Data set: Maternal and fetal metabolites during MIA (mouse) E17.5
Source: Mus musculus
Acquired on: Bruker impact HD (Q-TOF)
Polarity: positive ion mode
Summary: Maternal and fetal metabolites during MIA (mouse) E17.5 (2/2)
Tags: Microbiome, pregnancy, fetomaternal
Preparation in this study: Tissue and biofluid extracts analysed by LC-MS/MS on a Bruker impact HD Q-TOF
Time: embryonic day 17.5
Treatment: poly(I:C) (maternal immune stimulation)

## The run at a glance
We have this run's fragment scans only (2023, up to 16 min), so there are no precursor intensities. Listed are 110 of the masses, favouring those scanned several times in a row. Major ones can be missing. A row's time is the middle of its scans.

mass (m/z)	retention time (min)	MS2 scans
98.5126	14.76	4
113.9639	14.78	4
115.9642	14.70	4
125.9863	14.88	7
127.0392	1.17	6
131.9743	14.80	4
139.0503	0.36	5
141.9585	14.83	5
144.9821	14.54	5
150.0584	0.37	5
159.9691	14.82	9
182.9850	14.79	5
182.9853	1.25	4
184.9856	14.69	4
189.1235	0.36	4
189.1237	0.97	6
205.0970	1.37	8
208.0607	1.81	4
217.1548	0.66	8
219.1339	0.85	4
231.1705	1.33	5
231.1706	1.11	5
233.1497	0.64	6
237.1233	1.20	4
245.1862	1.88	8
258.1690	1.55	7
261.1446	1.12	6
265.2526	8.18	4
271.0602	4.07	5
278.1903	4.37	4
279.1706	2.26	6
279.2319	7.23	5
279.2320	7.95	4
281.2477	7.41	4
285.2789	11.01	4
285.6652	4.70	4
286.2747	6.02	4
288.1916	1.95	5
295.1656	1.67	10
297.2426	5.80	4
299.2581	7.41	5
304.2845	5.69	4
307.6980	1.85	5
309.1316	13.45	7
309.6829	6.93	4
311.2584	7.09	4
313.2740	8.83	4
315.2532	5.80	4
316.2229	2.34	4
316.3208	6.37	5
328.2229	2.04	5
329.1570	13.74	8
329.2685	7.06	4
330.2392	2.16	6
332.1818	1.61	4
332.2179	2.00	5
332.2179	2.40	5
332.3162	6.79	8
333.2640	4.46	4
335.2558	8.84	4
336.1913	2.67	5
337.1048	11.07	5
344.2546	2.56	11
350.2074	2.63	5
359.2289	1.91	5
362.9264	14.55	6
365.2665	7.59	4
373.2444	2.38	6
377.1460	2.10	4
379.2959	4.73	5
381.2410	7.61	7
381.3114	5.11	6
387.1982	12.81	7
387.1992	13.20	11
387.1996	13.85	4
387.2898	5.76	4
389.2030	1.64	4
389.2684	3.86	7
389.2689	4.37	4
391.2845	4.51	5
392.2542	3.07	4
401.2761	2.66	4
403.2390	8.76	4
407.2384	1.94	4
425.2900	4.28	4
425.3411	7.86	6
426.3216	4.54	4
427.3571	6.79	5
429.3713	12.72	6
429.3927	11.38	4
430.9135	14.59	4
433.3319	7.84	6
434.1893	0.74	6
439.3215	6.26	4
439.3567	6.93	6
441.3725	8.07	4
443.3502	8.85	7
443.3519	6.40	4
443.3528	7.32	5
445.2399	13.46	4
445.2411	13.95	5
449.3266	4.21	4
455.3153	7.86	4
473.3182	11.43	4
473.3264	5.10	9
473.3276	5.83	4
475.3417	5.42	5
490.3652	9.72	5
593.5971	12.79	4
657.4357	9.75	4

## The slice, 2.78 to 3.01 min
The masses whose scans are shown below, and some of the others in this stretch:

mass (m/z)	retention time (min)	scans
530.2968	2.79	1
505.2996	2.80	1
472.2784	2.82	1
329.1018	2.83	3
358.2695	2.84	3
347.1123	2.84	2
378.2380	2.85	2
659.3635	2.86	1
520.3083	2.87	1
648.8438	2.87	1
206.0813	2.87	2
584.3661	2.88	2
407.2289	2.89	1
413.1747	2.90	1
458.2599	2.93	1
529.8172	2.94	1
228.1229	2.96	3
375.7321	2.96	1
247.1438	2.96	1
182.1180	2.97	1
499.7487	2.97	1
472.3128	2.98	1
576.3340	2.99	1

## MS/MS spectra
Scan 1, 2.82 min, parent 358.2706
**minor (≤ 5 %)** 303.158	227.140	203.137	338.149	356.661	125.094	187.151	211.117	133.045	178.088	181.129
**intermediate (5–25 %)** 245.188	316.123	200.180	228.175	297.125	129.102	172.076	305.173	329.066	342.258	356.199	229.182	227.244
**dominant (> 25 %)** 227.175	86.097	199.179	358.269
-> Ion C18H36N3O4+, likely [M+H]+ of C18H35N3O4; structure open.
Peak formulas, by exact mass: 86.097: C5H12N+ | 129.102: C6H13N2O+ | 172.076: C11H10NO+ | 227.140: C11H19N2O3+ | 227.175: C12H23N2O2+ | 228.175: C16H22N+ | 245.188: C12H25N2O3+ | 358.269: C18H36N3O4+ precursor
Chance of each structure for C18H35N3O4 [M+H]+: Leu-leu-leu, CC(C)CC(N)C(=O)NC(CC(C)C)C(=O)NC(CC(C)C)C(=O)O: 0.14 | Ile-Ile-Ile, CCC(C)C(N)C(=O)NC(C(=O)NC(C(=O)O)C(C)CC)C(C)CC: 0.04 | Ile-Leu-Leu, CCC(C)C(N)C(=O)NC(CC(C)C)C(=O)NC(CC(C)C)C(=O)O: 0.03 | Leu-Ile-Leu, CCC(C)C(NC(=O)C(N)CC(C)C)C(=O)NC(CC(C)C)C(=O)O: 0.03 | something else: 0.76

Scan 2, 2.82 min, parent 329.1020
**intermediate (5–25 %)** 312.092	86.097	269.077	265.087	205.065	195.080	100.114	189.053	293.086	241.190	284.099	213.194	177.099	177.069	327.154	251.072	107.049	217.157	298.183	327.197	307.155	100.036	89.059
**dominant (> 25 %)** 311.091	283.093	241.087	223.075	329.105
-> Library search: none. Formula: undetermined. Losses from the precursor: H2O to 311.091, CH2O2 + H2O to 265.087. Low-mass fragments fit 89.059 C4H9O2+, 86.097 C5H12N+. Possible markers: 86.097 (leucine or isoleucine immonium).

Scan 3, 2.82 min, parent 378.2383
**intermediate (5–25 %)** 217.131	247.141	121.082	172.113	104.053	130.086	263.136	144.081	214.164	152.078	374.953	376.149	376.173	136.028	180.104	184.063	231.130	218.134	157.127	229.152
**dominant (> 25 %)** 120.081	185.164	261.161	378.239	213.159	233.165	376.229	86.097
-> Ion formula probably C20H32N3O4+.
Peak formulas, by exact mass: 86.097: C5H12N+ | 120.081: C8H10N+ | 130.086: C6H12NO2+ | 144.081: C10H10N+ | 172.113: C12H14N+ | 185.164: C10H21N2O+ | 213.159: C11H21N2O2+ | 233.165: C14H21N2O+ | 261.161: C15H21N2O2+ | 378.239: C20H32N3O4+ precursor
Chance of each structure for C20H31N3O4 [M+H]+: Phe-Leu-Val, CC(C)CC(NC(=O)C(N)Cc1ccccc1)C(=O)NC(C(=O)O)C(C)C: 0.08 | Phe-Ile-Val, CCC(C)C(NC(=O)C(N)Cc1ccccc1)C(=O)NC(C(=O)O)C(C)C: 0.06 | Leu-Val-Phe, CC(C)CC(N)C(=O)NC(C(=O)NC(Cc1ccccc1)C(=O)O)C(C)C: 0.05 | Ile-Val-Phe, CCC(C)C(N)C(=O)NC(C(=O)NC(Cc1ccccc1)C(=O)O)C(C)C: 0.05 | Leu-Phe-Val, CC(C)CC(N)C(=O)NC(Cc1ccccc1)C(=O)NC(C(=O)O)C(C)C: 0.04 | something else: 0.72

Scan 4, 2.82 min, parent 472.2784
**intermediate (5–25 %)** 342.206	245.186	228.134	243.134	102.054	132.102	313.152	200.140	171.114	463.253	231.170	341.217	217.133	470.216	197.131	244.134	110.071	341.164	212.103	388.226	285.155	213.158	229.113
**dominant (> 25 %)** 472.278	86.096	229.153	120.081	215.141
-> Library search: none. Formula: undetermined. Low-mass fragments fit 120.081 C8H10N+, 86.096 C5H12N+. Possible markers: 120.081 (phenylalanine immonium), 86.096 (leucine or isoleucine immonium).

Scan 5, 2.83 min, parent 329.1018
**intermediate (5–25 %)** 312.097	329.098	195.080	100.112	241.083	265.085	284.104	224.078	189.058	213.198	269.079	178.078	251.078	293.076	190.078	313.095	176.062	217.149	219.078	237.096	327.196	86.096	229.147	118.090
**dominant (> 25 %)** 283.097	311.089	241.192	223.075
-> Ion C18H17O6+, likely [M+H]+ of C18H16O6; structure open.
Peak formulas, by exact mass: 195.080: C14H11O+ | 223.075: C15H11O2+ | 265.085: C17H13O3+ loss of CH2O2 + H2O | 269.079: C16H13O4+ loss of C2H4O2 | 283.097: C17H15O4+ loss of CH2O2 | 329.098: C18H17O6+ precursor

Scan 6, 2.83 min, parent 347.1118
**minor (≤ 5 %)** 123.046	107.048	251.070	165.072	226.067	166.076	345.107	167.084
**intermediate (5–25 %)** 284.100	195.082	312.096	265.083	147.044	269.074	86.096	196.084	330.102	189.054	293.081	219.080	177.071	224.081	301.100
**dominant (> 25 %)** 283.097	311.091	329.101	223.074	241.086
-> Ion C18H19O7+, likely [M+H]+ of C18H18O7; structure open.
Peak formulas, by exact mass: 123.046: C7H7O2+ | 147.044: C9H7O2+ | 177.071: C14H9+ | 189.054: C11H9O3+ | 195.082: C14H11O+ | 219.080: C16H11O+ | 223.074: C15H11O2+ | 241.086: C15H13O3+ | 283.097: C17H15O4+ loss of CH2O2 + H2O | 293.081: C18H13O4+ loss of 3 H2O | 311.091: C18H15O5+ loss of 2 H2O | 329.101: C18H17O6+ loss of H2O

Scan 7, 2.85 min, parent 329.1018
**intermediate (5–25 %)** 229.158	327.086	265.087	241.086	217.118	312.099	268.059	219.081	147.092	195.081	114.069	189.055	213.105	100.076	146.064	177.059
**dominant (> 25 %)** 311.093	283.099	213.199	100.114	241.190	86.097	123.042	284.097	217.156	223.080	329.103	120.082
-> Appears at about the same time as scan 6, and together they fit one molecule, C18H18O7, as [M+H]+ there and [M+H-H2O]+ here. From this scan alone: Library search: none. Formula: undetermined. Losses from the precursor: H2O to 311.093, CH2O2 + H2O to 265.087. Low-mass fragments fit 120.082 C8H10N+, 86.097 C5H12N+. Possible markers: 120.082 (phenylalanine immonium), 86.097 (leucine or isoleucine immonium).

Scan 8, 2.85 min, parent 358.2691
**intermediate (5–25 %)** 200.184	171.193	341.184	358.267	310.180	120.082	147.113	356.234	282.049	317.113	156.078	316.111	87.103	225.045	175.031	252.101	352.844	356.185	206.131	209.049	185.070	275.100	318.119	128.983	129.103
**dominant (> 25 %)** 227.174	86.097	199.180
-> Ion formula C18H36N3O4+; adduct and structure open. This scan alone may not settle the call.

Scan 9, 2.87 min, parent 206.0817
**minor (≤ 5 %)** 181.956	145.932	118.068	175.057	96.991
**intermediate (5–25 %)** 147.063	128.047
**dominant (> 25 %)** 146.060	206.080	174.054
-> Ion C11H12NO3+, likely [M+H]+ of C11H11NO3; structure open. This scan alone may not settle the call.
Peak formulas, by exact mass: 146.060: C9H8NO+ loss of C2H4O2 | 174.054: C10H8NO2+ loss of CH4O | 206.080: C11H12NO3+ precursor
Chance of each structure for C11H11NO3 [M+H]+: Methyl oxindole-3-acetate, COC(=O)CC1C(=O)Nc2ccccc21: 0.29 | something else: 0.71

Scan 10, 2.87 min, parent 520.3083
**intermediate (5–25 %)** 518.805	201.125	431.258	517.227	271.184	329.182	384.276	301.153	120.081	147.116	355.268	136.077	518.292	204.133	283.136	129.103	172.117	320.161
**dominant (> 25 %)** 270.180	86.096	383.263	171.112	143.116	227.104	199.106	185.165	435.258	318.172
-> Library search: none. Formula: undetermined. Low-mass fragments fit 120.081 C8H10N+, 86.096 C5H12N+. Possible markers: 120.081 (phenylalanine immonium), 86.096 (leucine or isoleucine immonium).

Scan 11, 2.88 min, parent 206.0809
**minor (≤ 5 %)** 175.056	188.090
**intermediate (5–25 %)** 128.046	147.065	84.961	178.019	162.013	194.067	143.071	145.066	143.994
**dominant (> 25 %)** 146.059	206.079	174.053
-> Likely calcium adduct ion: CaC5H16N3O3+.

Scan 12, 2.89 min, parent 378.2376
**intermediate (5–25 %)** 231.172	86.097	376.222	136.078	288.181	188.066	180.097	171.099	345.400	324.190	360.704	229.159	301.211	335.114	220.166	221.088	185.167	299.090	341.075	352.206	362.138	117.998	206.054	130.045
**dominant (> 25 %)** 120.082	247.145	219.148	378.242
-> Ion C20H32N3O4+, likely [M+H]+ of C20H31N3O4; structure open.
Peak formulas, by exact mass: 86.097: C5H12N+ | 120.082: C8H10N+ | 180.097: C5H14N3O4+ | 188.066: C6H10N3O4+ | 219.148: C13H19N2O+ | 220.166: C9H22N3O3+ | 229.159: C16H21O+ | 231.172: C11H23N2O3+ | 247.145: C14H19N2O2+ | 301.211: C15H29N2O4+ loss of C5H3N | 324.190: C16H26N3O4+ loss of C4H6 | 378.242: C20H32N3O4+ precursor
Chance of each structure for C20H31N3O4 [M+H]+: Phe-Val-Leu, CC(C)CC(NC(=O)C(NC(=O)C(N)Cc1ccccc1)C(C)C)C(=O)O: 0.07 | Phe-Val-Ile, CCC(C)C(NC(=O)C(NC(=O)C(N)Cc1ccccc1)C(C)C)C(=O)O: 0.04 | something else: 0.89

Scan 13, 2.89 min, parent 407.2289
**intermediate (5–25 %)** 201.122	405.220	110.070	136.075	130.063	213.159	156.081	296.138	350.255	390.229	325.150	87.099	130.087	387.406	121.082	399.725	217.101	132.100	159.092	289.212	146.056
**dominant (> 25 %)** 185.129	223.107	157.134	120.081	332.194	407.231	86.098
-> Ion C20H31N4O5+, likely [M+H]+ of C20H30N4O5; structure open.
Peak formulas, by exact mass: 86.098: C5H12N+ | 110.070: C5H8N3+ | 120.081: C8H10N+ | 130.087: C6H12NO2+ | 136.075: C8H10NO+ | 146.056: C4H8N3O3+ | 156.081: C11H10N+ | 157.134: C8H17N2O+ | 159.092: C10H11N2+ | 185.129: C9H17N2O2+ | 201.122: C9H17N2O3+ | 213.159: C11H21N2O2+ | 217.101: C17H13+ | 223.107: C11H15N2O3+ | 296.138: C17H18N3O2+ | 325.150: C14H21N4O5+ loss of C6H10 | 407.231: C20H31N4O5+ precursor
Chance of each structure for C20H30N4O5 [M+H]+: CC(C)CC(NC(=O)C(C)N)C(=O)NC(Cc1ccccc1)C(=O)NCC(=O)O (in silico): 0.15 | CCC(C)C(NC(=O)C(C)N)C(=O)NC(Cc1ccccc1)C(=O)NCC(=O)O (in silico): 0.05 | something else: 0.80

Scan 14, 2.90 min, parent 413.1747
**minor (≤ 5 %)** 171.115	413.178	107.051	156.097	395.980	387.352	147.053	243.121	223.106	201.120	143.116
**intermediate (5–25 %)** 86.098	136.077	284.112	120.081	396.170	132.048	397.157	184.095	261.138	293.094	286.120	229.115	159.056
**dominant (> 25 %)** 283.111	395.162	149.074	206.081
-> Ion C19H29N2O6S+, likely [M+H]+ of C19H28N2O6S; structure open.
Peak formulas, by exact mass: 86.098: C5H12N+ | 120.081: C8H10N+ | 132.048: C5H10NOS+ | 136.077: C8H10NO+ | 149.074: C5H13N2OS+ | 159.056: C9H7N2O+ | 206.081: C11H12NO3+ | 243.121: C16H19S+ | 261.138: C18H17N2+ | 283.111: C13H19N2O3S+ | 293.094: C14H17N2O3S+ | 395.162: C19H27N2O5S+ loss of H2O | 413.178: C19H29N2O6S+ precursor
Chance of each structure for C19H28N2O6S [M+H]+: CC(C)(CO)C(O)C(=O)NCCC(=O)NCCSC(=O)Cc1ccc(O)cc1 (in silico): 0.19 | something else: 0.81

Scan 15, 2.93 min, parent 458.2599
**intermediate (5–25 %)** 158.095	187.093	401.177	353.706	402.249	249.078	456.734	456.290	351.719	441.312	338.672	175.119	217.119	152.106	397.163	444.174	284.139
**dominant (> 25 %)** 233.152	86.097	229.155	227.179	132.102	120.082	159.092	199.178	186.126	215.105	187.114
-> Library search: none. Formula: undetermined. Low-mass fragments fit 120.082 C8H10N+, 86.097 C5H12N+. Possible markers: 120.082 (phenylalanine immonium), 86.097 (leucine or isoleucine immonium).

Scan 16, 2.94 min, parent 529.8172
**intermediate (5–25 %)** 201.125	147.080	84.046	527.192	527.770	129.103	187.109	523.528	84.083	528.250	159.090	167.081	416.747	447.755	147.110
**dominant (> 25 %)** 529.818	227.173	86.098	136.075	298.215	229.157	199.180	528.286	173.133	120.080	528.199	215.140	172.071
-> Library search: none. Formula: undetermined. Low-mass fragments fit 173.133 C13H17+, 172.071 C6H10N3O3+, 84.046 C4H6NO+. Possible markers: 84.046 (glutamate or glutamine fragment).

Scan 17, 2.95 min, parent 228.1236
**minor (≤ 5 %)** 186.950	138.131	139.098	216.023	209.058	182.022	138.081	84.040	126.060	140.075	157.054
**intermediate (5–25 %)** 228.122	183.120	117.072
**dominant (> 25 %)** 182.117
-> Ion formula probably C11H18NO4+. This scan alone may not settle the call.
Peak formulas, by exact mass: 182.117: C10H16NO2+ loss of CH2O2 | 228.122: C11H18NO4+ precursor

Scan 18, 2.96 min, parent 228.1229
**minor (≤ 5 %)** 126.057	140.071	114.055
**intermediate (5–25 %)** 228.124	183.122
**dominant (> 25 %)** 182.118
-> Ion formula probably C11H18NO4+. This scan alone may not settle the call.
Peak formulas, by exact mass: 182.118: C10H16NO2+ loss of CH2O2 | 228.124: C11H18NO4+ precursor

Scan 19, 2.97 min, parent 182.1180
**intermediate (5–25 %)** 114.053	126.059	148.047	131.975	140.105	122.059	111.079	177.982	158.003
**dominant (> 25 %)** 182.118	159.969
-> Ion formula probably C10H16NO2+.

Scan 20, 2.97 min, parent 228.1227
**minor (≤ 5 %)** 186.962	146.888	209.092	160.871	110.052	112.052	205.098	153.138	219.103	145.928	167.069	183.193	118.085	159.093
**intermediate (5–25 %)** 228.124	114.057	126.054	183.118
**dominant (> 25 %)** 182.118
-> Ion formula probably C11H18NO4+. This scan alone may not settle the call.
Peak formulas, by exact mass: 126.054: C6H8NO2+ | 182.118: C10H16NO2+ loss of CH2O2 | 228.124: C11H18NO4+ precursor

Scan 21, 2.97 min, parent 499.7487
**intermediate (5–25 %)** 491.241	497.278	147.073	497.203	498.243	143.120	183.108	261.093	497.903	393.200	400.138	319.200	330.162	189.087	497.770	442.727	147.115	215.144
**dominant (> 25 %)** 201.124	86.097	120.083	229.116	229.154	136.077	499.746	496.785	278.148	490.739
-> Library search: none. Formula: undetermined. Low-mass fragments fit 136.077 C8H10NO+, 86.097 C5H12N+. Possible markers: 136.077 (tyrosine immonium), 86.097 (leucine or isoleucine immonium).

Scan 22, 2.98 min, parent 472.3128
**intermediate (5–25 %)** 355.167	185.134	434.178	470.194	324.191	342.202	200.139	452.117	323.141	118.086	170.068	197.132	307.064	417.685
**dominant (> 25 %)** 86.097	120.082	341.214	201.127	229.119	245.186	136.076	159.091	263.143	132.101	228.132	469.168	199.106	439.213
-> Ion formula probably C22H42N5O6+. The call may need more than this one scan.
Peak formulas, by exact mass: 86.097: C5H12N+ | 118.086: C5H12NO2+ | 120.082: C8H10N+ | 132.101: C6H14NO2+ | 136.076: C8H10NO+ | 159.091: C10H11N2+ | 170.068: C5H8N5O2+ | 185.134: C14H17+ | 197.132: C15H17+ | 200.139: C9H18N3O2+ | 201.127: C14H17O+ | 228.132: C5H18N5O5+ | 229.119: C10H17N2O4+ | 245.186: C12H25N2O3+ | 324.191: C16H26N3O4+ | 342.202: C16H28N3O5+

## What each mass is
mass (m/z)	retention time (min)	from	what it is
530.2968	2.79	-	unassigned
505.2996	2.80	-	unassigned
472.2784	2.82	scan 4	unassigned
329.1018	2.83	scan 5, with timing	probably [M+H-H2O]+ of the molecule that gives 347.1123 (C18H18O7)
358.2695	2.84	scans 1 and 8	probably C18H35N3O4 [M+H]+
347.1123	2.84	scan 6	probably C18H18O7 [M+H]+
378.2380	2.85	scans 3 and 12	probably C20H31N3O4 [M+H]+
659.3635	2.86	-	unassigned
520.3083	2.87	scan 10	unassigned
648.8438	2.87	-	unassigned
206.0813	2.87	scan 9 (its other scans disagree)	probably C11H11NO3 [M+H]+
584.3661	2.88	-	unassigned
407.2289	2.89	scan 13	probably C20H30N4O5 [M+H]+
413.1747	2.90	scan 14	probably C19H28N2O6S [M+H]+
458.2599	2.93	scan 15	unassigned
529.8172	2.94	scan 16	unassigned
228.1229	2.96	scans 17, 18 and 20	tentatively C11H18NO4+
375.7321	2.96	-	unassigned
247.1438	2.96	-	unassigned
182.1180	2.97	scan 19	tentatively C10H16NO2+
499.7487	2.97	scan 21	unassigned
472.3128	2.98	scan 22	tentatively C22H42N5O6+
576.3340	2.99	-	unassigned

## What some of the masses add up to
- At 2.84 min, 2 masses probably come from one molecule, C18H18O7: 347.1123 [M+H]+ and 329.1018 [M+H-H2O]+.